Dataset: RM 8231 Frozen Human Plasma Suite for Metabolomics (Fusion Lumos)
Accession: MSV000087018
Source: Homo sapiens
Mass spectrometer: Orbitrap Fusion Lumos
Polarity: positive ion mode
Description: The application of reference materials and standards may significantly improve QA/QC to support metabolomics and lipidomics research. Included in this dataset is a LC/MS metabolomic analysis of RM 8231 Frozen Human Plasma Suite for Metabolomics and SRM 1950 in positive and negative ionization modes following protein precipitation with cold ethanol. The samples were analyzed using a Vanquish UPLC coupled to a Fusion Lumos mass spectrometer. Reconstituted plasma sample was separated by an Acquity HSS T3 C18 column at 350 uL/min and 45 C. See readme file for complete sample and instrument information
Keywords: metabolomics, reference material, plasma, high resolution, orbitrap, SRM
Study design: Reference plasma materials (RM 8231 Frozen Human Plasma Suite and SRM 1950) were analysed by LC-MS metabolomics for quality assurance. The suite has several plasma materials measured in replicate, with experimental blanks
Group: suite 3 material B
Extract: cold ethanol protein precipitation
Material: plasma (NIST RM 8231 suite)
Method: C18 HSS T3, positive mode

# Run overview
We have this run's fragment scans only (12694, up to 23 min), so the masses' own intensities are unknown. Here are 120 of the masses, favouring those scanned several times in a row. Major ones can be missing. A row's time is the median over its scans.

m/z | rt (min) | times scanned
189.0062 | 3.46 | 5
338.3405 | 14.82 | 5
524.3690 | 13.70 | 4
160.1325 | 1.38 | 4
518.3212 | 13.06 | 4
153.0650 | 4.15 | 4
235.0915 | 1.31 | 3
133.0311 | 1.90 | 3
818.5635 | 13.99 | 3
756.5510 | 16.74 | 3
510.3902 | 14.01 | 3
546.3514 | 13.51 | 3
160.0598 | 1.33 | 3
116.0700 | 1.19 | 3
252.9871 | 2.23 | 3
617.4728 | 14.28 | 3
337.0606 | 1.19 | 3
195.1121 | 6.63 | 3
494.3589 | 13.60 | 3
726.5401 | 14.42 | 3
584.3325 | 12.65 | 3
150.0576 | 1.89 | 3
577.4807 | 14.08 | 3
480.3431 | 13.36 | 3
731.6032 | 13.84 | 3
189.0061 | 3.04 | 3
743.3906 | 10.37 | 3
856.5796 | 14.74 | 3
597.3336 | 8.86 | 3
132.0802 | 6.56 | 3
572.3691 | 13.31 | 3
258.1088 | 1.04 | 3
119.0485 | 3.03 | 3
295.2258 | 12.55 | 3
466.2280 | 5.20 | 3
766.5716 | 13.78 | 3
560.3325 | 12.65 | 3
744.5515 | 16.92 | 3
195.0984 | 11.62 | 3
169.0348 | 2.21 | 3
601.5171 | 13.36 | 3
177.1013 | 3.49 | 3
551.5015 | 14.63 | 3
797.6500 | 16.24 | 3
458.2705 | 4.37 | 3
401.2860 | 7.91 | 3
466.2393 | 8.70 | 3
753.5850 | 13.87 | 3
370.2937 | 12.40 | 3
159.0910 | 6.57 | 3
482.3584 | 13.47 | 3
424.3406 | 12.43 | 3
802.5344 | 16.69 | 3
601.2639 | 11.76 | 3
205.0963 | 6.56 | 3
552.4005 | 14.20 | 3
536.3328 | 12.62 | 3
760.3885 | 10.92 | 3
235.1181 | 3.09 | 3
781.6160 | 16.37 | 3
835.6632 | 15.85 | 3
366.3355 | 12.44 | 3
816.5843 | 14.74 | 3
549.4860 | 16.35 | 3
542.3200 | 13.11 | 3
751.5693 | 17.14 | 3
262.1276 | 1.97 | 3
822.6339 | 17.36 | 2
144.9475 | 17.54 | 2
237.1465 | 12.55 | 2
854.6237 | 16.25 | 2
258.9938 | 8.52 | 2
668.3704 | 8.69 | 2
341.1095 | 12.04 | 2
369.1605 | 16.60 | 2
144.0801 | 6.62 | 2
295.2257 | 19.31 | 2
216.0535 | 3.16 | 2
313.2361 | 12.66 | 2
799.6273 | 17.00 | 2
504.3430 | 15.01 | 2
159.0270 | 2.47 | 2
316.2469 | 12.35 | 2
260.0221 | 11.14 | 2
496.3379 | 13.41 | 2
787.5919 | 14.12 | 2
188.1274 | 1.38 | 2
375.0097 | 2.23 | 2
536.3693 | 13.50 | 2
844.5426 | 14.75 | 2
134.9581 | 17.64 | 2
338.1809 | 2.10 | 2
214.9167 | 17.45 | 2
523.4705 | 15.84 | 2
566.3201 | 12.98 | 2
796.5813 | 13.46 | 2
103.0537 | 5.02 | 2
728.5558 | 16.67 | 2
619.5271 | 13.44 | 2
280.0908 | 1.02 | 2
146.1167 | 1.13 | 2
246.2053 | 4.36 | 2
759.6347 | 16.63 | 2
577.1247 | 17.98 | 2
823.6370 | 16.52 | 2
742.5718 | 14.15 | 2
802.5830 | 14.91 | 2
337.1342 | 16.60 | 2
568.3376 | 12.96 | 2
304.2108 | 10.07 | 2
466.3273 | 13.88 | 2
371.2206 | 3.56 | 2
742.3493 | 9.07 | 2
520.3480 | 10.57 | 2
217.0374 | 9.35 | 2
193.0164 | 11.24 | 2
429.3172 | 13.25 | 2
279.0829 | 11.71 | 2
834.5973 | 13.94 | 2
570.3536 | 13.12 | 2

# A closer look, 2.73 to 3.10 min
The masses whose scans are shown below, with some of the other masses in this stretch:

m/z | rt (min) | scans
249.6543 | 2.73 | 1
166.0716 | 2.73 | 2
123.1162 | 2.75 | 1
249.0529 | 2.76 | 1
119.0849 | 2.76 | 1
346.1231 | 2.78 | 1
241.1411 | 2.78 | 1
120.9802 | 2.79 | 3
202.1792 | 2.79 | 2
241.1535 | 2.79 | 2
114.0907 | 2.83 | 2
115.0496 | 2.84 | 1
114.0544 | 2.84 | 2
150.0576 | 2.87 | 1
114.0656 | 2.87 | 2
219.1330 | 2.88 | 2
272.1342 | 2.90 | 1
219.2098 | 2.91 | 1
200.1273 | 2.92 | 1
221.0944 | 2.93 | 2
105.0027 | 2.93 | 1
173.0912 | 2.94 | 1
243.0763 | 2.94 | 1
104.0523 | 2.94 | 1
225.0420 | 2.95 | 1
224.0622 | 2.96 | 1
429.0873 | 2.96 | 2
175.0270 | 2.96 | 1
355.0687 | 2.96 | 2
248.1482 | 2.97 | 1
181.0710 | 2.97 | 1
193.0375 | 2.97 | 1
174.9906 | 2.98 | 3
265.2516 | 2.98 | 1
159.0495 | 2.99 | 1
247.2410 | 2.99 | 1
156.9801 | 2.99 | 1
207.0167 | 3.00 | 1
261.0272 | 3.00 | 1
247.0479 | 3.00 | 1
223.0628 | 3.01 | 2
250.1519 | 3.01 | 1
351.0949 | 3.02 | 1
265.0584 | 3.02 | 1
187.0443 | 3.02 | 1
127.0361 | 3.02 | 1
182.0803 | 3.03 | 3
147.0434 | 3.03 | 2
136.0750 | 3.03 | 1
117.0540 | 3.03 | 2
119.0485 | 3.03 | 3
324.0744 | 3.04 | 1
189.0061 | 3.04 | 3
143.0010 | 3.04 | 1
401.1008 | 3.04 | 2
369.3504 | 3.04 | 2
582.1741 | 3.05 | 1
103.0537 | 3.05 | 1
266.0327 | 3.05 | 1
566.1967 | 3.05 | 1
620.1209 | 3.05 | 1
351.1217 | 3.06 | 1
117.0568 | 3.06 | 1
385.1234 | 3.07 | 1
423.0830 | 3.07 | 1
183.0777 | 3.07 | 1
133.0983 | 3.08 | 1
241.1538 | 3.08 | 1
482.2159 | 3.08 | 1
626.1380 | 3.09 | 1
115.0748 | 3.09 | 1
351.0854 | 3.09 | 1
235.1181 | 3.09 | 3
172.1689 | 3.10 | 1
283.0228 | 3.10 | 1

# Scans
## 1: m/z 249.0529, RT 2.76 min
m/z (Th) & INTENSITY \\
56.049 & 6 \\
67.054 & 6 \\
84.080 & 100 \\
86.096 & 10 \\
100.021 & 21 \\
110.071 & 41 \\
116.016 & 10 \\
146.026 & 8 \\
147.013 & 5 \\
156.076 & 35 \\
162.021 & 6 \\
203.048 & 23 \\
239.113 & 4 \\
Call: Ion C8H13N2O5S+, likely [M+H]+ of C8H12N2O5S; structure open.
Fragment ions: 56.049 C3H6N+ (C5H7NO5S lost); 67.054 C5H7+ (C3H6N2O5S lost); 84.080 C5H10N+ (C3H3NO5S lost); 86.096 C5H12N+ (C3HNO5S lost); 100.021 C4H6NS+ (C4H7NO5 lost); 116.016 C4H6NOS+ (C4H7NO4 lost); 146.026 C5H8NO2S+ (C3H5NO3 lost); 162.021 C5H8NO3S+ (C3H5NO2 lost); 203.048 C7H11N2O3S+ (CH2O2 lost)

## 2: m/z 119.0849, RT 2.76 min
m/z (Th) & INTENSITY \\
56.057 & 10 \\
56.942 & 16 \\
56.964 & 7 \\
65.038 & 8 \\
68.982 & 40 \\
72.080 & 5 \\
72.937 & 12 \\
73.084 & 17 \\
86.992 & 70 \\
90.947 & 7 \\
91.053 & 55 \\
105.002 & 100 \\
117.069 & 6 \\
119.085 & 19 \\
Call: Tentative composition C9H11+. This ion alone may not settle the call. Some main peaks are unassigned, so the spectrum may be mixed.

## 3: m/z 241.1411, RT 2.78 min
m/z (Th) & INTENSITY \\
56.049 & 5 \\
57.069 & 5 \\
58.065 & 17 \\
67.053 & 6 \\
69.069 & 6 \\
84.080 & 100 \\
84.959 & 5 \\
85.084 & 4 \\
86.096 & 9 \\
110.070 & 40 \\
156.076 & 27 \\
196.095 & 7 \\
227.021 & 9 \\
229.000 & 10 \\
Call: Low-mass fragments fit 156.076 C6H10N3O2+, 110.070 C5H8N3+, 86.096 C5H12N+, 84.080 C5H10N+, 69.069 C5H9+, 67.053 C5H7+, 58.065 C3H8N+, 56.049 C3H6N+. Commonly read as 110.070 (histidine immonium), 84.080 (lysine or pipecolate immonium), though other structures fit.

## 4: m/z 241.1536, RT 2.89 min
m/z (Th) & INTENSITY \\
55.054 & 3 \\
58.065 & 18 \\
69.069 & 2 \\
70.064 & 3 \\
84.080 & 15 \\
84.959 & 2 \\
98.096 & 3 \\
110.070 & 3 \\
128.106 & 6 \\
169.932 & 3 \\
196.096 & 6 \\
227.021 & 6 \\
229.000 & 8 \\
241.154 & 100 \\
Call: [M+NH4]+ of C12H17NO3; best candidate, uncertain: Ethamivan, CCN(CC)C(=O)c1ccc(O)c(OC)c1.
Possible structures for C12H17NO3 [M+NH4]+ (probability): 58% Ethamivan, CCN(CC)C(=O)c1ccc(O)c(OC)c1; 42% other
Fragment ions: 55.054 C4H7+ (C8H14N2O3 lost); 58.065 C3H8N+ (C9H13NO3 lost); 69.069 C5H9+ (C7H12N2O3 lost); 70.064 C4H8N+ (C8H13NO3 lost); 84.080 C5H10N+ (C7H11NO3 lost); 98.096 C6H12N+ (C6H9NO3 lost); 128.106 C7H14NO+ (C5H7NO2 lost); 196.096 C10H14NO3+ (C2H7N lost); 241.154 C12H21N2O3+ precursor

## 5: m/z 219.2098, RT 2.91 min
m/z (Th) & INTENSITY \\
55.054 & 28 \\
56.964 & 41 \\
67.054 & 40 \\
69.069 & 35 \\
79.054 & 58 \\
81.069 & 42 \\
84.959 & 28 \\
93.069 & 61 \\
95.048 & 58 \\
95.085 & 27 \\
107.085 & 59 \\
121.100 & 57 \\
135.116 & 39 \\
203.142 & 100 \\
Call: Composition C16H27+; not identified further.
Fragment ions: 55.054 C4H7+ (C12H20 lost); 67.054 C5H7+ (C11H20 lost); 69.069 C5H9+ (C11H18 lost); 79.054 C6H7+ (C10H20 lost); 81.069 C6H9+ (C10H18 lost); 93.069 C7H9+ (C9H18 lost); 95.085 C7H11+ (C9H16 lost); 107.085 C8H11+ (C8H16 lost); 121.100 C9H13+ (C7H14 lost); 135.116 C10H15+ (C6H12 lost)

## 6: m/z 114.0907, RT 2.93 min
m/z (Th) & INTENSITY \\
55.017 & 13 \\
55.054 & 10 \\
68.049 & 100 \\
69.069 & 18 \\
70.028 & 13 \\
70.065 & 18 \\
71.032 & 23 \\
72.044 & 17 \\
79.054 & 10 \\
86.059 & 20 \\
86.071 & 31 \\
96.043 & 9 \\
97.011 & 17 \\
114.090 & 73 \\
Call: Ion C6H12NO+, likely [M+H]+ of C6H11NO; structure open.
Possible structures for C6H11NO [M+H]+ (probability): 33% Caprolactam, OC1=NCCCCC1; 5% 2-imino-4-methylpentanal, CC(C)CC(=N)C=O; 5% 2-iminohexanal, CCCCC(=N)C=O; 57% other
Fragment ions: 55.017 C3H3O+ (C3H9N lost); 55.054 C4H7+ (C2H5NO lost); 68.049 C4H6N+ (C2H6O lost); 69.069 C5H9+ (CH3NO lost); 70.028 C3H4NO+ (C3H8 lost); 70.065 C4H8N+ (C2H4O lost); 72.044 C3H6NO+ (C3H6 lost); 79.054 C6H7+ (H2O + NH3 lost); 86.059 C4H8NO+ (C2H4 lost); 114.090 C6H12NO+ precursor

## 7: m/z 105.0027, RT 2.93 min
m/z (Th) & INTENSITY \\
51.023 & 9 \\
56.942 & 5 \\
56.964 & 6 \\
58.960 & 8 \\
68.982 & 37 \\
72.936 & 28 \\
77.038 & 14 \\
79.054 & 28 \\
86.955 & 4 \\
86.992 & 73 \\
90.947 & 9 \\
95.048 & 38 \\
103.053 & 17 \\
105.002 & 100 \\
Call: Neutral losses: H2O to 86.992, 2 H2O to 68.982, C2H6O to 58.960.

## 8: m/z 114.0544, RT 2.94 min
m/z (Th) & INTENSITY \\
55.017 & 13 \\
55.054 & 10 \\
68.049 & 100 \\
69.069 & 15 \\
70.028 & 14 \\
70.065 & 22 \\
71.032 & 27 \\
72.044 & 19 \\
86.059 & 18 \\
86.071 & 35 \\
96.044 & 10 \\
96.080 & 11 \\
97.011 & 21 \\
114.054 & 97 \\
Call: Ion C5H8NO2+, likely [M+H]+ of C5H7NO2; structure open.
Fragment ions: 55.017 C3H3O+ (C2H5NO lost); 55.054 C4H7+ (CHNO2 lost); 68.049 C4H6N+ (CH2O2 lost); 70.028 C3H4NO+ (C2H4O lost); 70.065 C4H8N+ (CO2 lost); 72.044 C3H6NO+ (C2H2O lost); 86.059 C4H8NO+ (CO lost); 96.044 C5H6NO+ (H2O lost); 114.054 C5H8NO2+ precursor

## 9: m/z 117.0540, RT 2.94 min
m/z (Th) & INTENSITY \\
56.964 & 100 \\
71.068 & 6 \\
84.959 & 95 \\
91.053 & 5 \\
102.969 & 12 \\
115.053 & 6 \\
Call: Tentative composition C5H9O3+. The call may need more than this one scan. Some main peaks are unassigned, so the spectrum may be mixed.

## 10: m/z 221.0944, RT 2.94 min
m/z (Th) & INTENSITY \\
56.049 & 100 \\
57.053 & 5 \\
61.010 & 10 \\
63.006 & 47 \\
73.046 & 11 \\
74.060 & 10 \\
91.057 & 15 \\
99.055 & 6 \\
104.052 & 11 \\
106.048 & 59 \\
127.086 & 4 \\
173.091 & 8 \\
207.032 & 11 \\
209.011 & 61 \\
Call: Composition C8H17N2O3S+; not identified further. A better scan would help confirm this. Some main peaks are unassigned, so the spectrum may be mixed.

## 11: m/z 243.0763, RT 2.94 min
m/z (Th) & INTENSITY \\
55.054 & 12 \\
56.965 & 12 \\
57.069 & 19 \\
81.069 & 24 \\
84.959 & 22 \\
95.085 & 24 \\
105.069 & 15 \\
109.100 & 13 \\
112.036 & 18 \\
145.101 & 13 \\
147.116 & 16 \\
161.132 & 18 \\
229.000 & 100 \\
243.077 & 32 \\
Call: Ion C8H16N2NaO3S+, likely [M+Na]+ of C8H16N2O3S; structure open. Class: Carboxylic acids and derivatives. This ion alone may not settle the call.
Fragment ions: 55.054 C4H7+ (C4H9N2NaO3S lost); 57.069 C4H9+ (C4H7N2NaO3S lost); 81.069 C6H9+ (C2H7N2NaO3S lost); 95.085 C7H11+ (CH5N2NaO3S lost); 105.069 C8H9+; 109.100 C8H13+ (H3N2NaO3S lost); 112.036 C3H7NNaO2+ (C5H9NOS lost); 243.077 C8H16N2NaO3S+ precursor

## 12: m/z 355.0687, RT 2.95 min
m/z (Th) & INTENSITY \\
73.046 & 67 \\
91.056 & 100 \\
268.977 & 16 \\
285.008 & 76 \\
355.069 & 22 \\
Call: Reads as siloxane background ion.

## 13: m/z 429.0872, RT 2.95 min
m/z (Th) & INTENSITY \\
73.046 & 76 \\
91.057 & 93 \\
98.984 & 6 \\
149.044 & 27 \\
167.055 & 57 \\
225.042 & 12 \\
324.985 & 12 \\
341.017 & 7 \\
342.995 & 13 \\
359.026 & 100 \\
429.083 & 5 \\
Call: Reads as siloxane background ion.

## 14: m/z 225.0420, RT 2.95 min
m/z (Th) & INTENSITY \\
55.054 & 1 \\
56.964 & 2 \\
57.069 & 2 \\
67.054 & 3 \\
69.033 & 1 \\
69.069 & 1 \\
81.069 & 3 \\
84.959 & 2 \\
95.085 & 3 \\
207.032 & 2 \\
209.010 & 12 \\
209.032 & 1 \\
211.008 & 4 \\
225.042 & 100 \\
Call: Low-mass fragments fit 81.069 C6H9+, 69.069 C5H9+, 69.033 C4H5O+, 67.054 C5H7+, 57.069 C4H9+, 55.054 C4H7+.

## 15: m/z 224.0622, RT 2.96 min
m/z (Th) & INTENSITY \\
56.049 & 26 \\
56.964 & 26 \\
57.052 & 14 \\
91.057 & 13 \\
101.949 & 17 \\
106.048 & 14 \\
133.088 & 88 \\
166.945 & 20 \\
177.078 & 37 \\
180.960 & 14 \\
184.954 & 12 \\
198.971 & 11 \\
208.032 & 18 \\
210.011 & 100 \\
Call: Low-mass fragments fit 56.049 C3H6N+.

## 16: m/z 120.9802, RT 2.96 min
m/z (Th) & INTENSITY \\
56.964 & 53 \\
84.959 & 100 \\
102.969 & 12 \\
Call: Probably not a sample metabolite as such: calcium adduct ion, CaCH5O4+.

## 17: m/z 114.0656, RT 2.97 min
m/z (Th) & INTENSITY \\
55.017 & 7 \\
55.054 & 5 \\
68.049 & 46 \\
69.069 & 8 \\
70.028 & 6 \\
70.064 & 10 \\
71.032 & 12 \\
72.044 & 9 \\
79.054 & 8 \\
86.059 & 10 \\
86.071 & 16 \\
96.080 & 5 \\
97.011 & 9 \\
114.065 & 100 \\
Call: Ion C4H8N3O+, likely [M+H]+ of C4H7N3O; structure open.

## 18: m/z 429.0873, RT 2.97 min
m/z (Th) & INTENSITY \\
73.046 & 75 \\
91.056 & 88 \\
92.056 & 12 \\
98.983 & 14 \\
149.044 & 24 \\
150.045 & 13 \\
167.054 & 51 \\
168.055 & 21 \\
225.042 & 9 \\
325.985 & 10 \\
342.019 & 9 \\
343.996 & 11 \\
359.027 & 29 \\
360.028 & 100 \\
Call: Reads as siloxane background ion. A better scan would help confirm this.

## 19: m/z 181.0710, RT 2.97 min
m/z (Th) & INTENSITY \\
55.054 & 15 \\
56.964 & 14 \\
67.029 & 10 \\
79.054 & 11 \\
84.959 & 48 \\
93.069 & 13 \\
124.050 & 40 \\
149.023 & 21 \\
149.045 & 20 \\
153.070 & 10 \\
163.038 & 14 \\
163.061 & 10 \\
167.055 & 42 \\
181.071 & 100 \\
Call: Ion C7H9N4O2+, likely [M+H]+ of C7H8N4O2; structure open.
Possible structures for C7H8N4O2 [M+H]+ (probability): 22% Paraxanthine, Cn1c(O)nc2ncn(C)c2c1=O; 15% Theophylline, Cn1c(=O)c2[nH]cnc2n(C)c1=O; 5% Theobromine, Cn1cnc2c1c(=O)[nH]c(=O)n2C; 58% other
Fragment ions: 55.054 C4H7+ (C3H2N4O2 lost); 67.029 C3H3N2+ (C4H6N2O2 lost); 124.050 C5H6N3O+ (C2H3NO lost); 149.045 C6H5N4O+ (CH4O lost); 163.061 C7H7N4O+ (H2O lost); 167.055 C6H7N4O2+ (CH2 lost); 181.071 C7H9N4O2+ precursor

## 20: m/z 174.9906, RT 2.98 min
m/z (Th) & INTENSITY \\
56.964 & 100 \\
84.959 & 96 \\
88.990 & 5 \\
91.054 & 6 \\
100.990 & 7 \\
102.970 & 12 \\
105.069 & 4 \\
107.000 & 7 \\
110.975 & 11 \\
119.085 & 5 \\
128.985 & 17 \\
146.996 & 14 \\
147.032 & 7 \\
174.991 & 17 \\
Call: Probably not a sample metabolite as such: calcium adduct ion, CaC4H7O5+.

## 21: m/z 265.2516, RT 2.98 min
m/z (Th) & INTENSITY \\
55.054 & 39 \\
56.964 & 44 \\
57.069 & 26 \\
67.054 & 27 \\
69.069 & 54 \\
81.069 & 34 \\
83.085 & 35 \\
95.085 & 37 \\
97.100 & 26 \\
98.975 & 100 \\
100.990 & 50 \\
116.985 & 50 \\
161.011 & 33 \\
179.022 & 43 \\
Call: Tentative composition C18H33O+. Some main peaks are unassigned, so the spectrum may be mixed.

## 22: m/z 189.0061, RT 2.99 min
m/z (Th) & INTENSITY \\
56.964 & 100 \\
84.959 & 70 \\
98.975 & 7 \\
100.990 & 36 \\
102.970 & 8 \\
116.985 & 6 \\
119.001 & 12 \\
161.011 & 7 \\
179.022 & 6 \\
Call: Probably not a sample metabolite as such: calcium adduct ion, CaC5H9O5+.

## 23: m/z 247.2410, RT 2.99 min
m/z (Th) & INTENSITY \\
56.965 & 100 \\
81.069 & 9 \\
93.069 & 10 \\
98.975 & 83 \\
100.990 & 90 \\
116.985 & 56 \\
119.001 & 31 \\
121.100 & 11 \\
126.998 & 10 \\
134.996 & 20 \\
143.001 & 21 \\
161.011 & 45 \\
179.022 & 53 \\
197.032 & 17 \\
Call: Tentative composition C18H31+. A better scan would help confirm this. Some main peaks are unassigned, so the spectrum may be mixed.

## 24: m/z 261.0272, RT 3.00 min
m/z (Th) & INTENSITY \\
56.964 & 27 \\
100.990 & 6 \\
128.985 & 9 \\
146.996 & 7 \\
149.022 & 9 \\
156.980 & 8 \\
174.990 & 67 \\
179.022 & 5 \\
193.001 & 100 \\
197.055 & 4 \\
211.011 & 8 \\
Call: Probably not a sample metabolite as such: calcium adduct ion, CaC8H13O7+.

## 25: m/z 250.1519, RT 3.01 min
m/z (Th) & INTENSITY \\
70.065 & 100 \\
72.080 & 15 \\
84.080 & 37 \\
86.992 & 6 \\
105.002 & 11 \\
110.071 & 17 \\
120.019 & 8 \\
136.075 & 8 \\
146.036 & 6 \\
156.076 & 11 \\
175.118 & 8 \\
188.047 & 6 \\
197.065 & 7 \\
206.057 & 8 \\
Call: Low-mass fragments fit 156.076 C6H10N3O2+, 110.071 C5H8N3+, 84.080 C5H10N+, 72.080 C4H10N+, 70.065 C4H8N+. Commonly read as 110.071 (histidine immonium), 84.080 (lysine or pipecolate immonium), 70.065 (proline immonium), though other structures fit.

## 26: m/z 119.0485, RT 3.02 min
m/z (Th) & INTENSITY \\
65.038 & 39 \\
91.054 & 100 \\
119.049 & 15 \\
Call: Ion C8H7O+, likely [M+H]+ of C8H6O; structure open.
Possible structures (probability): 12% Benzofuran, c1ccc2occc2c1 as [M+H]+; 5% Phenylacetic acid, O=C(O)Cc1ccccc1 as [M+H-H2O]+; 5% Isobenzofuran, c1ccc2cocc2c1 as [M+H]+; 4% 2-[(E)-but-1-en-3-ynyl]furan, C#CC=Cc1ccco1 as [M+H]+; 74% other
Fragment ions: 65.038 C5H5+ (C3H2O lost); 91.054 C7H7+ (CO lost); 119.049 C8H7O+ precursor

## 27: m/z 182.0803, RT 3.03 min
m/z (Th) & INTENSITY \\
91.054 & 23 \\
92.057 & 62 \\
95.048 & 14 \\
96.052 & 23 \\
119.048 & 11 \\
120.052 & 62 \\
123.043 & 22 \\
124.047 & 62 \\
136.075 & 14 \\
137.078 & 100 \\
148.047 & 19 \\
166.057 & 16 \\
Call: Composition C9H12NO3+; not identified further. Some main peaks are unassigned, so the spectrum may be mixed.

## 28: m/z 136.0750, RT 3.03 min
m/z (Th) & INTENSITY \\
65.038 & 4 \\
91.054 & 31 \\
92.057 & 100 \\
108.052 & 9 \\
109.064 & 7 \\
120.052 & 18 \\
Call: Composition C8H10NO+; not identified further. Possibly formed in the source. Some main peaks are unassigned, so the spectrum may be mixed.

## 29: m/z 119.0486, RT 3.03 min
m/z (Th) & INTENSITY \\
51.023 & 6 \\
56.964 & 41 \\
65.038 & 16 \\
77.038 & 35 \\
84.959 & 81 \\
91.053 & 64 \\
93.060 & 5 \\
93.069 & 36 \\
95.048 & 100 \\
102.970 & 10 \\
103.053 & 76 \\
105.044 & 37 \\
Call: Composition C8H7O+; not identified further. Possibly formed in the source.

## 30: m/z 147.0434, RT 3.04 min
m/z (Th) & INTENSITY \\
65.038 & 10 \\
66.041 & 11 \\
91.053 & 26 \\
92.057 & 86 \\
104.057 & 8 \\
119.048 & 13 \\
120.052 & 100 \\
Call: Composition C9H7O2+; not identified further. A better scan would help confirm this. Some main peaks are unassigned, so the spectrum may be mixed.

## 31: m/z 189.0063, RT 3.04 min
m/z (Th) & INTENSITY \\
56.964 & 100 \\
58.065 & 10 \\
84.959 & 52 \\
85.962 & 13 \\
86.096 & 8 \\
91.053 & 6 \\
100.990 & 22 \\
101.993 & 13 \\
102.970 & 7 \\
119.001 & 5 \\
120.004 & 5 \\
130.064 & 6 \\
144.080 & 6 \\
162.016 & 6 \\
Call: Probably not a sample metabolite as such: calcium adduct ion, CaC5H9O5+.

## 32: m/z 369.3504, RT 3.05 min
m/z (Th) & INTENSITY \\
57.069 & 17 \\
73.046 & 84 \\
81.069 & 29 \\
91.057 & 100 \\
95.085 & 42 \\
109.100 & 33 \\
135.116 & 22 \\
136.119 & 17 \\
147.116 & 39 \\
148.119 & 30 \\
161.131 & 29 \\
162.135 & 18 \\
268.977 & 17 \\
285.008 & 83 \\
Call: Composition C27H45+; not identified further. A better scan would help confirm this. Some main peaks are unassigned, so the spectrum may be mixed.

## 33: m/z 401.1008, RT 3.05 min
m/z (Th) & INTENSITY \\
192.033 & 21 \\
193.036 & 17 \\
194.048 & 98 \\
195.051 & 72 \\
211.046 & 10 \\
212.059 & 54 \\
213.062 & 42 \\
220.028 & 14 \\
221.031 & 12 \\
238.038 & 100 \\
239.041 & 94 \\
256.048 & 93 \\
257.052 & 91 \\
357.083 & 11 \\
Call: Probably not a sample metabolite as such: calcium adduct ion, CaC18H21N2O6+.

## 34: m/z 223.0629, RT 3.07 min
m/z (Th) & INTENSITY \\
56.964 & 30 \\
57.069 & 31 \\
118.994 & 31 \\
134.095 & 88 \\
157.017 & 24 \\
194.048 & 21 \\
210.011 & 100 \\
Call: Low-mass fragments fit 134.095 C9H12N+, 57.069 C4H9+.

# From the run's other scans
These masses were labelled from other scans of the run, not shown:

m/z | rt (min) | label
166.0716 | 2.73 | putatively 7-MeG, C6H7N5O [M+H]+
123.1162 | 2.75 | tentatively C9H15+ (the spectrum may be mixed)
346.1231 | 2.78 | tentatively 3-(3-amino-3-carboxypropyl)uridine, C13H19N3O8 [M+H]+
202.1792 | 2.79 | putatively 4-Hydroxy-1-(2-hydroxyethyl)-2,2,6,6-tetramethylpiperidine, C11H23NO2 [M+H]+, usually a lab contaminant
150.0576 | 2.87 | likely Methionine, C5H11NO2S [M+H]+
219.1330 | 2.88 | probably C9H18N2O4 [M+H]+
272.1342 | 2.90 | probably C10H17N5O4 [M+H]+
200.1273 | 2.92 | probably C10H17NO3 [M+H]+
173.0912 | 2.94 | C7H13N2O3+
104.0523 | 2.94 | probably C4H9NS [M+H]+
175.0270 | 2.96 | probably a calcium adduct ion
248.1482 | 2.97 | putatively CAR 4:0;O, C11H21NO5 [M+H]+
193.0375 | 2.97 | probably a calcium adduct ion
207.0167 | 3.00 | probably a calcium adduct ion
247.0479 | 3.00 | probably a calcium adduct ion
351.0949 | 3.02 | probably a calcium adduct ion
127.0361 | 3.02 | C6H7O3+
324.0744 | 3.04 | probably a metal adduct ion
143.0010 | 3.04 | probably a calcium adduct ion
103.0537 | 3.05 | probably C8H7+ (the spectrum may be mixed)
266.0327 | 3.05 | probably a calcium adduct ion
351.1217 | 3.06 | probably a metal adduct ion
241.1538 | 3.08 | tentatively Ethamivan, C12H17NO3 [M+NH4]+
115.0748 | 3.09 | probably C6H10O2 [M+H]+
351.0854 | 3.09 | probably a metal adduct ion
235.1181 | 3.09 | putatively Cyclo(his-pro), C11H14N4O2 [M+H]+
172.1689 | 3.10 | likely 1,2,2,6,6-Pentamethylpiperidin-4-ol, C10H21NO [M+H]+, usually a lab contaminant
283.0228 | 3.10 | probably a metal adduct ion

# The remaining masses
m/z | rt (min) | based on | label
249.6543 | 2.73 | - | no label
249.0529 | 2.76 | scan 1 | probably C8H12N2O5S [M+H]+
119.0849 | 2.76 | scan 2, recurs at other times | tentatively C9H11+ (the spectrum may be mixed) (perhaps background, or a peak's tail)
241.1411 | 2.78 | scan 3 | no label
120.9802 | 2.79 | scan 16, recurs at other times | probably a calcium adduct ion (perhaps background, or a peak's tail)
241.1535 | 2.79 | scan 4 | tentatively Ethamivan, C12H17NO3 [M+NH4]+
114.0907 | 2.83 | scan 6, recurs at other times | probably C6H11NO [M+H]+ (perhaps background, or a peak's tail)
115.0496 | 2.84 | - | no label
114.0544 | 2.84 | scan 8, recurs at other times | probably C5H7NO2 [M+H]+ (perhaps background, or a peak's tail)
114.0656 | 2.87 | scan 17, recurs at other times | probably C4H7N3O [M+H]+ (perhaps background, or a peak's tail)
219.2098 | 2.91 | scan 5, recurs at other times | C16H27+ (perhaps background, or a peak's tail)
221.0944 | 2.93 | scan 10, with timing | probably [M+H]+ of the molecule that gives 243.0763 (C8H16N2O3S)
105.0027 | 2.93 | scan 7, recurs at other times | no label (perhaps background, or a peak's tail)
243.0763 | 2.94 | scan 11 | probably C8H16N2O3S [M+Na]+
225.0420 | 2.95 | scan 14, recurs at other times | no label (perhaps background, or a peak's tail)
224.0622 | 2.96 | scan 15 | no label
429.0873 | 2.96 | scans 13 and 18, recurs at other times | probably a siloxane background ion (perhaps background, or a peak's tail)
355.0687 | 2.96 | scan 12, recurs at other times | probably a siloxane background ion (perhaps background, or a peak's tail)
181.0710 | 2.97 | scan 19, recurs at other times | probably C7H8N4O2 [M+H]+ (perhaps background, or a peak's tail)
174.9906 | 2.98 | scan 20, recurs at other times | probably a calcium adduct ion (perhaps background, or a peak's tail)
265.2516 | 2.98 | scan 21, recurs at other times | tentatively C18H33O+ (the spectrum may be mixed) (perhaps background, or a peak's tail)
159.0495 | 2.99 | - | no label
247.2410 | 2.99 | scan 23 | tentatively C18H31+ (the spectrum may be mixed)
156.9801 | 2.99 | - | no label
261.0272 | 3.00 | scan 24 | probably a calcium adduct ion
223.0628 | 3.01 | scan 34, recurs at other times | no label (perhaps background, or a peak's tail)
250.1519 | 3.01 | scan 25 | no label
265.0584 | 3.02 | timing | probably [M+2Na-H]+ of the molecule that gives 243.0763 (C8H16N2O3S)
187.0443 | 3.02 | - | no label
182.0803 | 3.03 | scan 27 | probably C9H12NO3+ (the spectrum may be mixed)
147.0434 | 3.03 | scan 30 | probably C9H7O2+ (the spectrum may be mixed)
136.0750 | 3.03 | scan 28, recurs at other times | probably C8H10NO+ (the spectrum may be mixed) (perhaps background, or a peak's tail)
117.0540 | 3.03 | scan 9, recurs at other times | tentatively C5H9O3+ (the spectrum may be mixed) (perhaps background, or a peak's tail)
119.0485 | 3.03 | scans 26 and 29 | probably C8H6O [M+H]+
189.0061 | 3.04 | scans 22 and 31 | probably a calcium adduct ion
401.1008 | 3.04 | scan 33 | probably a calcium adduct ion
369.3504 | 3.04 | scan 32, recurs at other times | probably C27H45+ (the spectrum may be mixed) (perhaps background, or a peak's tail)
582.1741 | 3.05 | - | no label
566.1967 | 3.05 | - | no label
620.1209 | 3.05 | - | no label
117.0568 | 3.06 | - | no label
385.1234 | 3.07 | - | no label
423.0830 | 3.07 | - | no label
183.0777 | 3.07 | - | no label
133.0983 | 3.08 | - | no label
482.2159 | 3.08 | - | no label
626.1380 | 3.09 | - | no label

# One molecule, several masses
- At 2.94 min, 3 masses probably come from one molecule, C8H16N2O3S: 243.0763 [M+Na]+, 221.0944 [M+H]+ and 265.0584 [M+2Na-H]+.